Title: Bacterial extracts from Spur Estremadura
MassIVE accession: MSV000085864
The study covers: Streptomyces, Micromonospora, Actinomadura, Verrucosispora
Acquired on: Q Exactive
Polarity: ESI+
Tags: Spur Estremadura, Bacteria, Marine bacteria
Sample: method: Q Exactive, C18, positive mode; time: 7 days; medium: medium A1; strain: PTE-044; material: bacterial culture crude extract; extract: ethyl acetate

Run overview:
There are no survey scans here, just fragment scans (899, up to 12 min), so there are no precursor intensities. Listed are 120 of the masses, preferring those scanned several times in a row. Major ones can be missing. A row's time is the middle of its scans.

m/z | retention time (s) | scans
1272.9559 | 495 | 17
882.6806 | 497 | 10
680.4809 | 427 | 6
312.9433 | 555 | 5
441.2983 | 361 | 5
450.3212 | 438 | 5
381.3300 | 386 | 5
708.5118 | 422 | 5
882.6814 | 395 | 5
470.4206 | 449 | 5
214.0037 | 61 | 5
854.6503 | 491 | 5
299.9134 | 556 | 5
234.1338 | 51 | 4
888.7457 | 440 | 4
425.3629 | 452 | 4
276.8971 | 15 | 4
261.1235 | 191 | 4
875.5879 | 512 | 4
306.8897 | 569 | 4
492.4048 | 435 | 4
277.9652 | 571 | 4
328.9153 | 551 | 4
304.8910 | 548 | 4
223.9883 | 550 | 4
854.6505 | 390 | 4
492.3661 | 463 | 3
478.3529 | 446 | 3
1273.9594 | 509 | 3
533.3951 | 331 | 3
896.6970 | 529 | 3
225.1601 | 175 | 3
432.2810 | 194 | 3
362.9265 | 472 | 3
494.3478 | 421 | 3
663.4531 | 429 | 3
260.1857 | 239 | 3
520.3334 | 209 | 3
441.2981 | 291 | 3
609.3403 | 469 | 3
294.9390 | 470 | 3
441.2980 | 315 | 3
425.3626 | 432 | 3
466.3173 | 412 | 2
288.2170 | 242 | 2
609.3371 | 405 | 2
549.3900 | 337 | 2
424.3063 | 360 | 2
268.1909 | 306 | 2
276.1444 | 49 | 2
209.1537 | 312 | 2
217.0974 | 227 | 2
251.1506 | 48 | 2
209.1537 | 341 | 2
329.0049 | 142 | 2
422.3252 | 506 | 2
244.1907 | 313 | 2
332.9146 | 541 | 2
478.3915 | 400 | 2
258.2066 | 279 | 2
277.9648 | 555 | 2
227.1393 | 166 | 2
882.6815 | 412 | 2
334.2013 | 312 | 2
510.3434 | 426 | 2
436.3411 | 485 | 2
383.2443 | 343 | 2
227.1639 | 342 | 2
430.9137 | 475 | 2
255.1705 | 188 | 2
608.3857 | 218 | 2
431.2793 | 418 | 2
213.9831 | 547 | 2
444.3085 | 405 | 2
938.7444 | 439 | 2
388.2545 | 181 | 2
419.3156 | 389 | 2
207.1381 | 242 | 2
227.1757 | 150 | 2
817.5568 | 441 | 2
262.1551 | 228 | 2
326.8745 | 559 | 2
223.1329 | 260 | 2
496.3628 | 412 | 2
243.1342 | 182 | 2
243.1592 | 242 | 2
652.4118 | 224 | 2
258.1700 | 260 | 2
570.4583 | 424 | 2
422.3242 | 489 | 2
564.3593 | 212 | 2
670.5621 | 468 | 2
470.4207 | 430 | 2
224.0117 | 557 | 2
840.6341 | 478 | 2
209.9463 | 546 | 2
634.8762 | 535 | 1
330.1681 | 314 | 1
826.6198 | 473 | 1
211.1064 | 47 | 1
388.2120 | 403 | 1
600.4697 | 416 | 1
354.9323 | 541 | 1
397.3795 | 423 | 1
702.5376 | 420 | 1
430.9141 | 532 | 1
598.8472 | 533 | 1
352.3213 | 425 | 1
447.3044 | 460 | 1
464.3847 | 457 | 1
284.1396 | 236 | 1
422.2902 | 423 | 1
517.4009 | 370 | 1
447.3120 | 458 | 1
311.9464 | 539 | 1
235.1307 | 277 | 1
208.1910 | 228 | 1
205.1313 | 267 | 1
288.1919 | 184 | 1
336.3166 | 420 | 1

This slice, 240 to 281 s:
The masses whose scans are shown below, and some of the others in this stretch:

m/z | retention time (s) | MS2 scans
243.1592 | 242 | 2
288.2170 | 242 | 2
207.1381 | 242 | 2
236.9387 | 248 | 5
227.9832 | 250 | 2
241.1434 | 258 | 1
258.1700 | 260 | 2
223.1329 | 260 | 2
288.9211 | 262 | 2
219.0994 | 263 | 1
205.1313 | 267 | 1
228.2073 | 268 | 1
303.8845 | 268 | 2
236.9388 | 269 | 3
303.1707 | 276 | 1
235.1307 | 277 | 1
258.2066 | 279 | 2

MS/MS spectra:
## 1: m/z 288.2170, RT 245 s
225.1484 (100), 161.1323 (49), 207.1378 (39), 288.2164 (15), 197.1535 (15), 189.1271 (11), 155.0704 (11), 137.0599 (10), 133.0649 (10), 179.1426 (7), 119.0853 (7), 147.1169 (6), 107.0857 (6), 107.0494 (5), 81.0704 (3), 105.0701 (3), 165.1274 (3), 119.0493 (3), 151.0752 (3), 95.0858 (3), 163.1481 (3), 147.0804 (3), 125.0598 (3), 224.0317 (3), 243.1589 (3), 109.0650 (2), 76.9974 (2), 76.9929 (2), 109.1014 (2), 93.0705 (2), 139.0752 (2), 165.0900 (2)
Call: Ion C15H30NO4+, likely [M+NH4]+ of C15H26O4; structure open.
Annotated peaks:
  288.2164: precursor
  225.1484: C13H21O3+
  207.1378: C13H19O2+
  197.1535: C12H21O2+
  189.1271: C13H17O+
  179.1426: C12H19O+
  161.1323: C12H17+
  155.0704: C8H11O3+
  147.1169: C11H15+
  137.0599: C8H9O2+
  133.0649: C9H9O+
  119.0853: C9H11+
  107.0857: C8H11+
  107.0494: C7H7O+

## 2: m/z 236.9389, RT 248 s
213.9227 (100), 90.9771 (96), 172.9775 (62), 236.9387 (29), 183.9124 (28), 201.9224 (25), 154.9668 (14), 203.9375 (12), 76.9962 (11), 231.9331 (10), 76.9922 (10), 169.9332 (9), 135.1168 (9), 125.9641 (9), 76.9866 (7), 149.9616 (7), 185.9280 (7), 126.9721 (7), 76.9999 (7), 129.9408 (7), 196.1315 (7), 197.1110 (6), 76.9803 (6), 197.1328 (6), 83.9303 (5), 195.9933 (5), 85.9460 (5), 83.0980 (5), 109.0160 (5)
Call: Likely inorganic or metal-containing ion.

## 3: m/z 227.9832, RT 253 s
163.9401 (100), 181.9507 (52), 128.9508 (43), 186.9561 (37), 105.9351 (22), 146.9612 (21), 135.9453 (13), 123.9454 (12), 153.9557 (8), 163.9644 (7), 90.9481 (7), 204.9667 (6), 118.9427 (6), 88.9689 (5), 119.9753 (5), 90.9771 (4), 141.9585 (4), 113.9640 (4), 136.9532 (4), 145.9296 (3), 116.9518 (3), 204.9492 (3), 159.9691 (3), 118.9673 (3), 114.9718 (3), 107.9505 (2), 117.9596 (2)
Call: Likely inorganic or metal-containing ion.

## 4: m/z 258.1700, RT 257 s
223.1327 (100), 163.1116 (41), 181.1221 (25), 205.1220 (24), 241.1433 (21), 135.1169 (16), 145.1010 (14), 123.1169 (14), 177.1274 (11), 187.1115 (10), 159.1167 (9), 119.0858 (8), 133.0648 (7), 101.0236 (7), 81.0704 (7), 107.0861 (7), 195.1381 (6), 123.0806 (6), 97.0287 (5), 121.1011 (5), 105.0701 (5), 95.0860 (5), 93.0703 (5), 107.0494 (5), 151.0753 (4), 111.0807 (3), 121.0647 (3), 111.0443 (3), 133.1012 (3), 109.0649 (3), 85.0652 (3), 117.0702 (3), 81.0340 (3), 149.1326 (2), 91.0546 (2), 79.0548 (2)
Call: Ion C13H24NO4+, likely [M+NH4]+ of C13H20O4; structure open.
Annotated peaks:
  241.1433: C13H21O4+
  223.1327: C13H19O3+
  205.1220: C13H17O2+
  195.1381: C12H19O2+
  187.1115: C13H15O+
  181.1221: C11H17O2+
  177.1274: C12H17O+
  163.1116: C11H15O+
  159.1167: C12H15+
  145.1010: C11H13+
  135.1169: C10H15+
  133.0648: C9H9O+
  123.1169: C9H15+
  123.0806: C8H11O+
  121.1011: C9H13+
  119.0858: C9H11+
  107.0861: C8H11+
  107.0494: C7H7O+
  105.0701: C8H9+
  101.0236: C4H5O3+
  97.0287: C5H5O2+
  95.0860: C7H11+
  93.0703: C7H9+
  81.0704: C6H9+

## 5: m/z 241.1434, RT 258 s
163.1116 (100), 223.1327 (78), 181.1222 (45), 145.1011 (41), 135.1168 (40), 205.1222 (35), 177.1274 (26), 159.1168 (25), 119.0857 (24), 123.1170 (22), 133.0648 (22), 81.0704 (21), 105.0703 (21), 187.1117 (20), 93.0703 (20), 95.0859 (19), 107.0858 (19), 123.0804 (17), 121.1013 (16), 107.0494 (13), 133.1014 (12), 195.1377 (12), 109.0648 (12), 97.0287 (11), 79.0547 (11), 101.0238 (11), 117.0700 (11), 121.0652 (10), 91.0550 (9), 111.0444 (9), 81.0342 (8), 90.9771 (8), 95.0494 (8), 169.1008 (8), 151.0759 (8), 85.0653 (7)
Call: Comes out with scan 4, and the two masses fit one molecule, C13H20O4, as [M+NH4]+ there and [M+H]+ here. So this ion is probably C13H21O4+.
Annotated peaks:
  223.1327: C13H19O3+
  205.1222: C13H17O2+
  187.1117: C13H15O+
  181.1222: C11H17O2+
  177.1274: C12H17O+
  163.1116: C11H15O+
  159.1168: C12H15+
  145.1011: C11H13+
  135.1168: C10H15+
  133.1014: C10H13+
  123.0804: C8H11O+
  121.1013: C9H13+
  121.0652: C8H9O+
  119.0857: C9H11+
  117.0700: C9H9+
  111.0444: C6H7O2+
  109.0648: C7H9O+
  107.0858: C8H11+
  107.0494: C7H7O+
  105.0703: C8H9+
  95.0859: C7H11+
  95.0494: C6H7O+
  93.0703: C7H9+
  91.0550: C7H7+
  85.0653: C5H9O+
  81.0704: C6H9+
  79.0547: C6H7+

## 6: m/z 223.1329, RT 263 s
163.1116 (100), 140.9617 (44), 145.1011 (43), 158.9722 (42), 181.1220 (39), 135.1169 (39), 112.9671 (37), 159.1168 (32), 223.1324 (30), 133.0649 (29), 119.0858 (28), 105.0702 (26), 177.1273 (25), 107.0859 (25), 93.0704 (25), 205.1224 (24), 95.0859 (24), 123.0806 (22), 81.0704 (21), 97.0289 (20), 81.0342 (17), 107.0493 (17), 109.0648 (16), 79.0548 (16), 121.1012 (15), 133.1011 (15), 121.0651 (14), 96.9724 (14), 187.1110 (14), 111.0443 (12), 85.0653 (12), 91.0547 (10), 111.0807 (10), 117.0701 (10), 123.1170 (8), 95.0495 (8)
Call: Elutes with scan 4, and together they fit one molecule, C13H20O4, as [M+NH4]+ there and [M+H-H2O]+ here. That would make the ion C13H19O3+.
Annotated peaks:
  223.1324: precursor
  205.1224: C13H17O2+
  187.1110: C13H15O+
  181.1220: C11H17O2+
  177.1273: C12H17O+
  163.1116: C11H15O+
  159.1168: C12H15+
  145.1011: C11H13+
  135.1169: C10H15+
  133.1011: C10H13+
  133.0649: C9H9O+
  123.1170: C9H15+
  123.0806: C8H11O+
  121.1012: C9H13+
  121.0651: C8H9O+
  119.0858: C9H11+
  117.0701: C9H9+
  111.0807: C7H11O+
  111.0443: C6H7O2+
  109.0648: C7H9O+
  107.0859: C8H11+
  107.0493: C7H7O+
  105.0702: C8H9+
  97.0289: C5H5O2+
  95.0859: C7H11+
  95.0495: C6H7O+
  93.0704: C7H9+
  91.0547: C7H7+
  85.0653: C5H9O+
  81.0704: C6H9+
  81.0342: C5H5O+
  79.0548: C6H7+

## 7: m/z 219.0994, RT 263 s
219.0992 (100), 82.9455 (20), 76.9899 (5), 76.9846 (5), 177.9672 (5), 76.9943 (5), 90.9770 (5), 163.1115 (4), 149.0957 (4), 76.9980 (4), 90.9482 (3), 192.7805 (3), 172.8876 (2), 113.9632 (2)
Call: Composition C11H16NaO3+; not identified further. Another ion of the same compound would help confirm this.

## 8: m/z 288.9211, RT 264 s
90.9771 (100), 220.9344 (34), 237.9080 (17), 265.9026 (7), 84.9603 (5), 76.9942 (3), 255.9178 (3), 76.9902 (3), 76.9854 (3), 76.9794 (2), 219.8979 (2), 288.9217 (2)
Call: Likely inorganic or metal-containing ion.

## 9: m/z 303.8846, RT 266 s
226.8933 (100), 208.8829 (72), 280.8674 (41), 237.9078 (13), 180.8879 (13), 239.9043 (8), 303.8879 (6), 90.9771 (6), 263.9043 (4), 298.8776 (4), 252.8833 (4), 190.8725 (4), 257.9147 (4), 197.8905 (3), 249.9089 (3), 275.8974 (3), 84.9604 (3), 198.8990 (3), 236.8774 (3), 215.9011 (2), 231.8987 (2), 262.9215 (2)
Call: Likely inorganic or metal-containing ion.

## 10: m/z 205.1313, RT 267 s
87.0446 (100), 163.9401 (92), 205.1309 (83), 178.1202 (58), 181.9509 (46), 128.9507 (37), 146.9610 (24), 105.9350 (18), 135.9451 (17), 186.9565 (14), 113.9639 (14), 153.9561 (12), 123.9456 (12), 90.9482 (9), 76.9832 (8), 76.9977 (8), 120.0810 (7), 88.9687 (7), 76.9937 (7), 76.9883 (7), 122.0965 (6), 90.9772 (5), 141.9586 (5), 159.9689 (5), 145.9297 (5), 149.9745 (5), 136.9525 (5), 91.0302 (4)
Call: Likely inorganic or metal-containing ion. This scan alone may not settle the call.

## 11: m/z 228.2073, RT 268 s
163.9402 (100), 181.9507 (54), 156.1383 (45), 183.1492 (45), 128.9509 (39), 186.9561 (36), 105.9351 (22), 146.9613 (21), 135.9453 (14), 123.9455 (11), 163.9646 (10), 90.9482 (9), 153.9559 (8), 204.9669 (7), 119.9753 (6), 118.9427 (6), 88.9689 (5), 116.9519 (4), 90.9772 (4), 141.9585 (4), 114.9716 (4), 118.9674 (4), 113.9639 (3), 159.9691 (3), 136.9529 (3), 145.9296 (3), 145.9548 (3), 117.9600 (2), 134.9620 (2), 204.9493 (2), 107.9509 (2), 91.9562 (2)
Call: Likely inorganic or metal-containing ion.

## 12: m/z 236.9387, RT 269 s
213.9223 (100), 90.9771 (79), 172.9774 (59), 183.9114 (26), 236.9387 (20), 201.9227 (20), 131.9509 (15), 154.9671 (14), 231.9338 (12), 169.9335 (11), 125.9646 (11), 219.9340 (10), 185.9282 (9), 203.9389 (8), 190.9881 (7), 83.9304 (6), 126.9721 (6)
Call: Likely inorganic or metal-containing ion.

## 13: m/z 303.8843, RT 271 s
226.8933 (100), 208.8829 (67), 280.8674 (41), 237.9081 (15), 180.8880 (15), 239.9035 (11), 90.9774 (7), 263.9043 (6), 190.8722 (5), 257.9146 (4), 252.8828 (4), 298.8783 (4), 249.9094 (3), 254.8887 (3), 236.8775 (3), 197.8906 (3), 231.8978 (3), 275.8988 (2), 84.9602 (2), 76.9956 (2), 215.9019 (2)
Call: Likely inorganic or metal-containing ion.

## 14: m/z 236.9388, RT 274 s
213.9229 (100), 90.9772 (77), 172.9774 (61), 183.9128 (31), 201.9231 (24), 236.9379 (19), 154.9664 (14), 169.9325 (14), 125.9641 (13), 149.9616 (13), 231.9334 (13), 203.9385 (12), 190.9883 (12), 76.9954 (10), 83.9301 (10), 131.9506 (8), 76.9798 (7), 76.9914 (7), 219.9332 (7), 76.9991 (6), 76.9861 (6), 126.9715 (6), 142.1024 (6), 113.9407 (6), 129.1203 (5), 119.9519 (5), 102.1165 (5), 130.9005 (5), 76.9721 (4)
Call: Likely inorganic or metal-containing ion.

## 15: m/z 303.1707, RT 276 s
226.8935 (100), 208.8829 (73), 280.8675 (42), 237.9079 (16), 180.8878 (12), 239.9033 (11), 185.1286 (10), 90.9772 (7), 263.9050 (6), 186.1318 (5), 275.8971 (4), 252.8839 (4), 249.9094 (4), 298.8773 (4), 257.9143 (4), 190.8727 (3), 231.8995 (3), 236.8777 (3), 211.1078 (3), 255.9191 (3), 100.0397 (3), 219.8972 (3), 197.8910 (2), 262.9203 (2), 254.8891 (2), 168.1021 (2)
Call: Ion formula probably C17H23N2O3+. This scan alone may not settle the call. Some main peaks are unassigned, so the spectrum may be mixed.

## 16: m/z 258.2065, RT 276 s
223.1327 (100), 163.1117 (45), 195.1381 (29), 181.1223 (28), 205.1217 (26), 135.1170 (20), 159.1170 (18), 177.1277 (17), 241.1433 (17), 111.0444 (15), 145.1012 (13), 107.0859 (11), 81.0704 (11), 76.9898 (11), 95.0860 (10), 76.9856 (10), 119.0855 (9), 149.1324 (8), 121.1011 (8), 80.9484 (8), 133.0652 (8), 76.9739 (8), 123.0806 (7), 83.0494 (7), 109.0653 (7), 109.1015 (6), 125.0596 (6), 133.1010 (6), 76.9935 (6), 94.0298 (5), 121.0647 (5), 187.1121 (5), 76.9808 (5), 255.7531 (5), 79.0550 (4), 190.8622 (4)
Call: Composition C14H28NO3+; not identified further.
Annotated peaks:
  195.1381: C12H19O2+
  181.1223: C11H17O2+
  177.1277: C12H17O+
  163.1117: C11H15O+
  159.1170: C12H15+
  149.1324: C11H17+
  145.1012: C11H13+
  135.1170: C10H15+
  133.1010: C10H13+
  133.0652: C9H9O+
  125.0596: C7H9O2+
  123.0806: C8H11O+
  121.1011: C9H13+
  121.0647: C8H9O+
  119.0855: C9H11+
  111.0444: C6H7O2+
  109.1015: C8H13+
  109.0653: C7H9O+
  107.0859: C8H11+
  95.0860: C7H11+
  83.0494: C5H7O+
  81.0704: C6H9+
  79.0550: C6H7+

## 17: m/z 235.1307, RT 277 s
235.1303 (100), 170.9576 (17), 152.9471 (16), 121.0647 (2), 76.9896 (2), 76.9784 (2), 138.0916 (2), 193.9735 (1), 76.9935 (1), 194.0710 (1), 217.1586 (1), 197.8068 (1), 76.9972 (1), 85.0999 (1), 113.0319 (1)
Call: Composition C12H20NaO3+; not identified further. Another ion of the same compound would help confirm this.

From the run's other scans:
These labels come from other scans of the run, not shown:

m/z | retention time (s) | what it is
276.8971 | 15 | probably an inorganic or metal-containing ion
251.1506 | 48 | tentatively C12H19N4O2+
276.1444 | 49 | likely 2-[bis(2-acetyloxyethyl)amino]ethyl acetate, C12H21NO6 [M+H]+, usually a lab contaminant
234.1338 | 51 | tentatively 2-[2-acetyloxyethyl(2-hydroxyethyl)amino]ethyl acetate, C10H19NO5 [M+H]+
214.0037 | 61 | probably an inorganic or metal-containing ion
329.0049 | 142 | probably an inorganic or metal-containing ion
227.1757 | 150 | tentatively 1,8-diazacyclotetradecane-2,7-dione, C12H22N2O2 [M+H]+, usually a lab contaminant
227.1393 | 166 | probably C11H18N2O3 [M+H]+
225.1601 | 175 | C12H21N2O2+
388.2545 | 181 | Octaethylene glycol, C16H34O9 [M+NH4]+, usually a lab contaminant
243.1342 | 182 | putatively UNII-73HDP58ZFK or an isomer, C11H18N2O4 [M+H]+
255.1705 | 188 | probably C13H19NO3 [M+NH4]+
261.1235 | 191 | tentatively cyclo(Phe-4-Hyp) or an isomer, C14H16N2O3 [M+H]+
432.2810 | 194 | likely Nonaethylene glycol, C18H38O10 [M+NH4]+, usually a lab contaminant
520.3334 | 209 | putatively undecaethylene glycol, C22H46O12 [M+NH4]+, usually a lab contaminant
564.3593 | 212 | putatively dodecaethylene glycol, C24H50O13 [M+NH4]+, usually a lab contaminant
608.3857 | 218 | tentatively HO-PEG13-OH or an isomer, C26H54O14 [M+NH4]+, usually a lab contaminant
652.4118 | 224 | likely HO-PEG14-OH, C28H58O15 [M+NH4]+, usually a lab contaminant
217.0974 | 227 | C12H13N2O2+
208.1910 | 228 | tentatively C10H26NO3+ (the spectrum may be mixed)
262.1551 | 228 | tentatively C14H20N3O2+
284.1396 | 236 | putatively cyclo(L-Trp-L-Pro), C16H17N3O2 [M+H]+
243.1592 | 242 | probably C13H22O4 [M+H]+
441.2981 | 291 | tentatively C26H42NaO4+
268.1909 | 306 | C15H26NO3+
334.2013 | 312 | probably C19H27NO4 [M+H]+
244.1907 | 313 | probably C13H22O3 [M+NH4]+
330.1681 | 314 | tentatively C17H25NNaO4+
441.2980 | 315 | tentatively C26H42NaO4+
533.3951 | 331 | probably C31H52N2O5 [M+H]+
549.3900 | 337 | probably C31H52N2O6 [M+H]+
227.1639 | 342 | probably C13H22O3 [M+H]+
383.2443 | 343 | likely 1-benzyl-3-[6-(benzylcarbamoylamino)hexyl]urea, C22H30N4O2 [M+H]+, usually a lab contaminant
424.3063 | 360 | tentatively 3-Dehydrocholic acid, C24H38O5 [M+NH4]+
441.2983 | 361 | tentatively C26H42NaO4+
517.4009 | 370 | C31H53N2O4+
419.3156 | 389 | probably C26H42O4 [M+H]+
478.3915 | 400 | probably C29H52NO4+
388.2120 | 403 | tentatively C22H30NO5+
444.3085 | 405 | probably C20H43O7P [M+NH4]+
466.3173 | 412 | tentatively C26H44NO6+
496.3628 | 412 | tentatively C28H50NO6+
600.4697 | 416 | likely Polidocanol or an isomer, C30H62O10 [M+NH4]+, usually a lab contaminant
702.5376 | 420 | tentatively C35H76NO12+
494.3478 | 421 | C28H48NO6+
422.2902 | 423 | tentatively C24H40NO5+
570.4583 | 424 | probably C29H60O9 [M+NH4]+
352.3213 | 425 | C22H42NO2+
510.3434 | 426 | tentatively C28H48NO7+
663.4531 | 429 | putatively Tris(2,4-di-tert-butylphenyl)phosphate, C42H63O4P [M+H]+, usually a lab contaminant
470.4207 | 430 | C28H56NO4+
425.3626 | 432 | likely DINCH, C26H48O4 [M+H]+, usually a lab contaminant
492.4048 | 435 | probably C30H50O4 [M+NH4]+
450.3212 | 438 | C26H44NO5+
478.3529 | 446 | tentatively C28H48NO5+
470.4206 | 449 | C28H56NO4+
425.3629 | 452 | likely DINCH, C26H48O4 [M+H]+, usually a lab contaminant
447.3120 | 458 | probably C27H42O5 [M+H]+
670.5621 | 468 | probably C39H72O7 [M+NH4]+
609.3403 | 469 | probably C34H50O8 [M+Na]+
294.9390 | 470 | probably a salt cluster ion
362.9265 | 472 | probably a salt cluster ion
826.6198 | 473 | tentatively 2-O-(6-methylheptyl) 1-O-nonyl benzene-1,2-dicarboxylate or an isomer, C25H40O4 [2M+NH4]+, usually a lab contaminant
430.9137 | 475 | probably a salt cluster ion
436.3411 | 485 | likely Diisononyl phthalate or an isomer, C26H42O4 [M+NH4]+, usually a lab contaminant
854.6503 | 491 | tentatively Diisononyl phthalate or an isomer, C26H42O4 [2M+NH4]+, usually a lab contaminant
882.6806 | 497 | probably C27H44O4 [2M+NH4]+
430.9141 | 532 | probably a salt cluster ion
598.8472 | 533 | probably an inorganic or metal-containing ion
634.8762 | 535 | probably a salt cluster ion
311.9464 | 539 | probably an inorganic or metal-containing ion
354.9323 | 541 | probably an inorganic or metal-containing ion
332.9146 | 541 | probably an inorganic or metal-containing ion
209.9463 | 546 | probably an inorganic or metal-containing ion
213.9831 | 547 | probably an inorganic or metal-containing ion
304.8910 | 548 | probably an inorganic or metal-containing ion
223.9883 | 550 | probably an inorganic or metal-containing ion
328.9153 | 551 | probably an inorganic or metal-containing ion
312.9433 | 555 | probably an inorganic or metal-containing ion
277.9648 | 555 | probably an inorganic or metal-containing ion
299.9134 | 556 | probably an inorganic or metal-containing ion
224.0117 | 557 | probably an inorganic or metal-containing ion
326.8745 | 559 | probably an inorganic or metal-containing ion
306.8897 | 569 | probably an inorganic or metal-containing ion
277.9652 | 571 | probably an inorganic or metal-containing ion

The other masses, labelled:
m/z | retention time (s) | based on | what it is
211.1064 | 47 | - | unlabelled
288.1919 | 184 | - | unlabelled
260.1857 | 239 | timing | probably [M+NH4]+ of the molecule that gives 243.1592 (C13H22O4)
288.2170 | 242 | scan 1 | probably C15H26O4 [M+NH4]+
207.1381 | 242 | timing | probably [M+H-2H2O]+ of the molecule that gives 243.1592 (C13H22O4)
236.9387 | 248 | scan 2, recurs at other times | probably an inorganic or metal-containing ion (perhaps background, or a peak's tail)
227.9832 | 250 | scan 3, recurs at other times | probably an inorganic or metal-containing ion (perhaps background, or a peak's tail)
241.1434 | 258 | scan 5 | probably C13H20O4 [M+H]+
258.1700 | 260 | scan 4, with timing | probably [M+NH4]+ of the molecule that gives 241.1434 (C13H20O4)
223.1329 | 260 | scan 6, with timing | probably [M+H-H2O]+ of the molecule that gives 241.1434 (C13H20O4)
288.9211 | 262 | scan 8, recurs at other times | probably an inorganic or metal-containing ion (perhaps background, or a peak's tail)
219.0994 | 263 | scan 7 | probably C11H16NaO3+
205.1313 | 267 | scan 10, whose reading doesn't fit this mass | unlabelled
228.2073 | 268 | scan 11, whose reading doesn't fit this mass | unlabelled
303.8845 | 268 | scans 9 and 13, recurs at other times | probably an inorganic or metal-containing ion (perhaps background, or a peak's tail)
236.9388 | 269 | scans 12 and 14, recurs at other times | probably an inorganic or metal-containing ion (perhaps background, or a peak's tail)
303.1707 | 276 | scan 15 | tentatively C17H23N2O3+ (the spectrum may be mixed)
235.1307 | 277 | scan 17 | probably C12H20NaO3+
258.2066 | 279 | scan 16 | C14H28NO3+
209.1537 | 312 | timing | probably [M+H-H2O]+ of the molecule that gives 244.1907 (C13H22O3)
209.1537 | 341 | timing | probably [M+H-H2O]+ of the molecule that gives 227.1639 (C13H22O3)
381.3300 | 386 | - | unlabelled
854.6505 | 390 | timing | probably [2M+NH4]+ of the molecule that gives 419.3156 (C26H42O4)
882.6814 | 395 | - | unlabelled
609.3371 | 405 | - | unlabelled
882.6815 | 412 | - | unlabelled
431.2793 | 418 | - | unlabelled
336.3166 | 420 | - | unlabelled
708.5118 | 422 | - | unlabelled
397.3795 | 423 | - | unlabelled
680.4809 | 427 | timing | probably [M+NH4]+ of the molecule that gives 663.4531 (putatively Tris(2,4-di-tert-butylphenyl)phosphate), usually a lab contaminant
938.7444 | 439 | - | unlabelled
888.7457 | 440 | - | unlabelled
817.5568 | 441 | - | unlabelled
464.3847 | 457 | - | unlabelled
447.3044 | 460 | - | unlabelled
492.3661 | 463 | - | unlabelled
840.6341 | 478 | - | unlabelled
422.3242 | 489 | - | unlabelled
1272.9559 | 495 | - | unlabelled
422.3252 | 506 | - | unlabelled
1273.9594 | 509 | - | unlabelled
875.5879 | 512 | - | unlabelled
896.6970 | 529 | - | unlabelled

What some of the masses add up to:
- At 242 s, 3 masses probably come from one molecule, C13H22O4: 243.1592 [M+H]+, 260.1857 [M+NH4]+ and 207.1381 [M+H-2H2O]+.
- At 258 s, 3 masses probably come from one molecule, C13H20O4: 241.1434 [M+H]+, 258.1700 [M+NH4]+ and 223.1329 [M+H-H2O]+.
- At 313 s, 2 masses probably come from one molecule, C13H22O3: 244.1907 [M+NH4]+ and 209.1537 [M+H-H2O]+.
- At 342 s, 2 masses probably come from one molecule, C13H22O3: 227.1639 [M+H]+ and 209.1537 [M+H-H2O]+.
- At 389 s, 2 masses probably come from one molecule, C26H42O4: 419.3156 [M+H]+ and 854.6505 [2M+NH4]+.
- At 429 s, 2 masses probably come from one molecule, putatively Tris(2,4-di-tert-butylphenyl)phosphate (C42H63O4P), usually a lab contaminant: 663.4531 [M+H]+ and 680.4809 [M+NH4]+.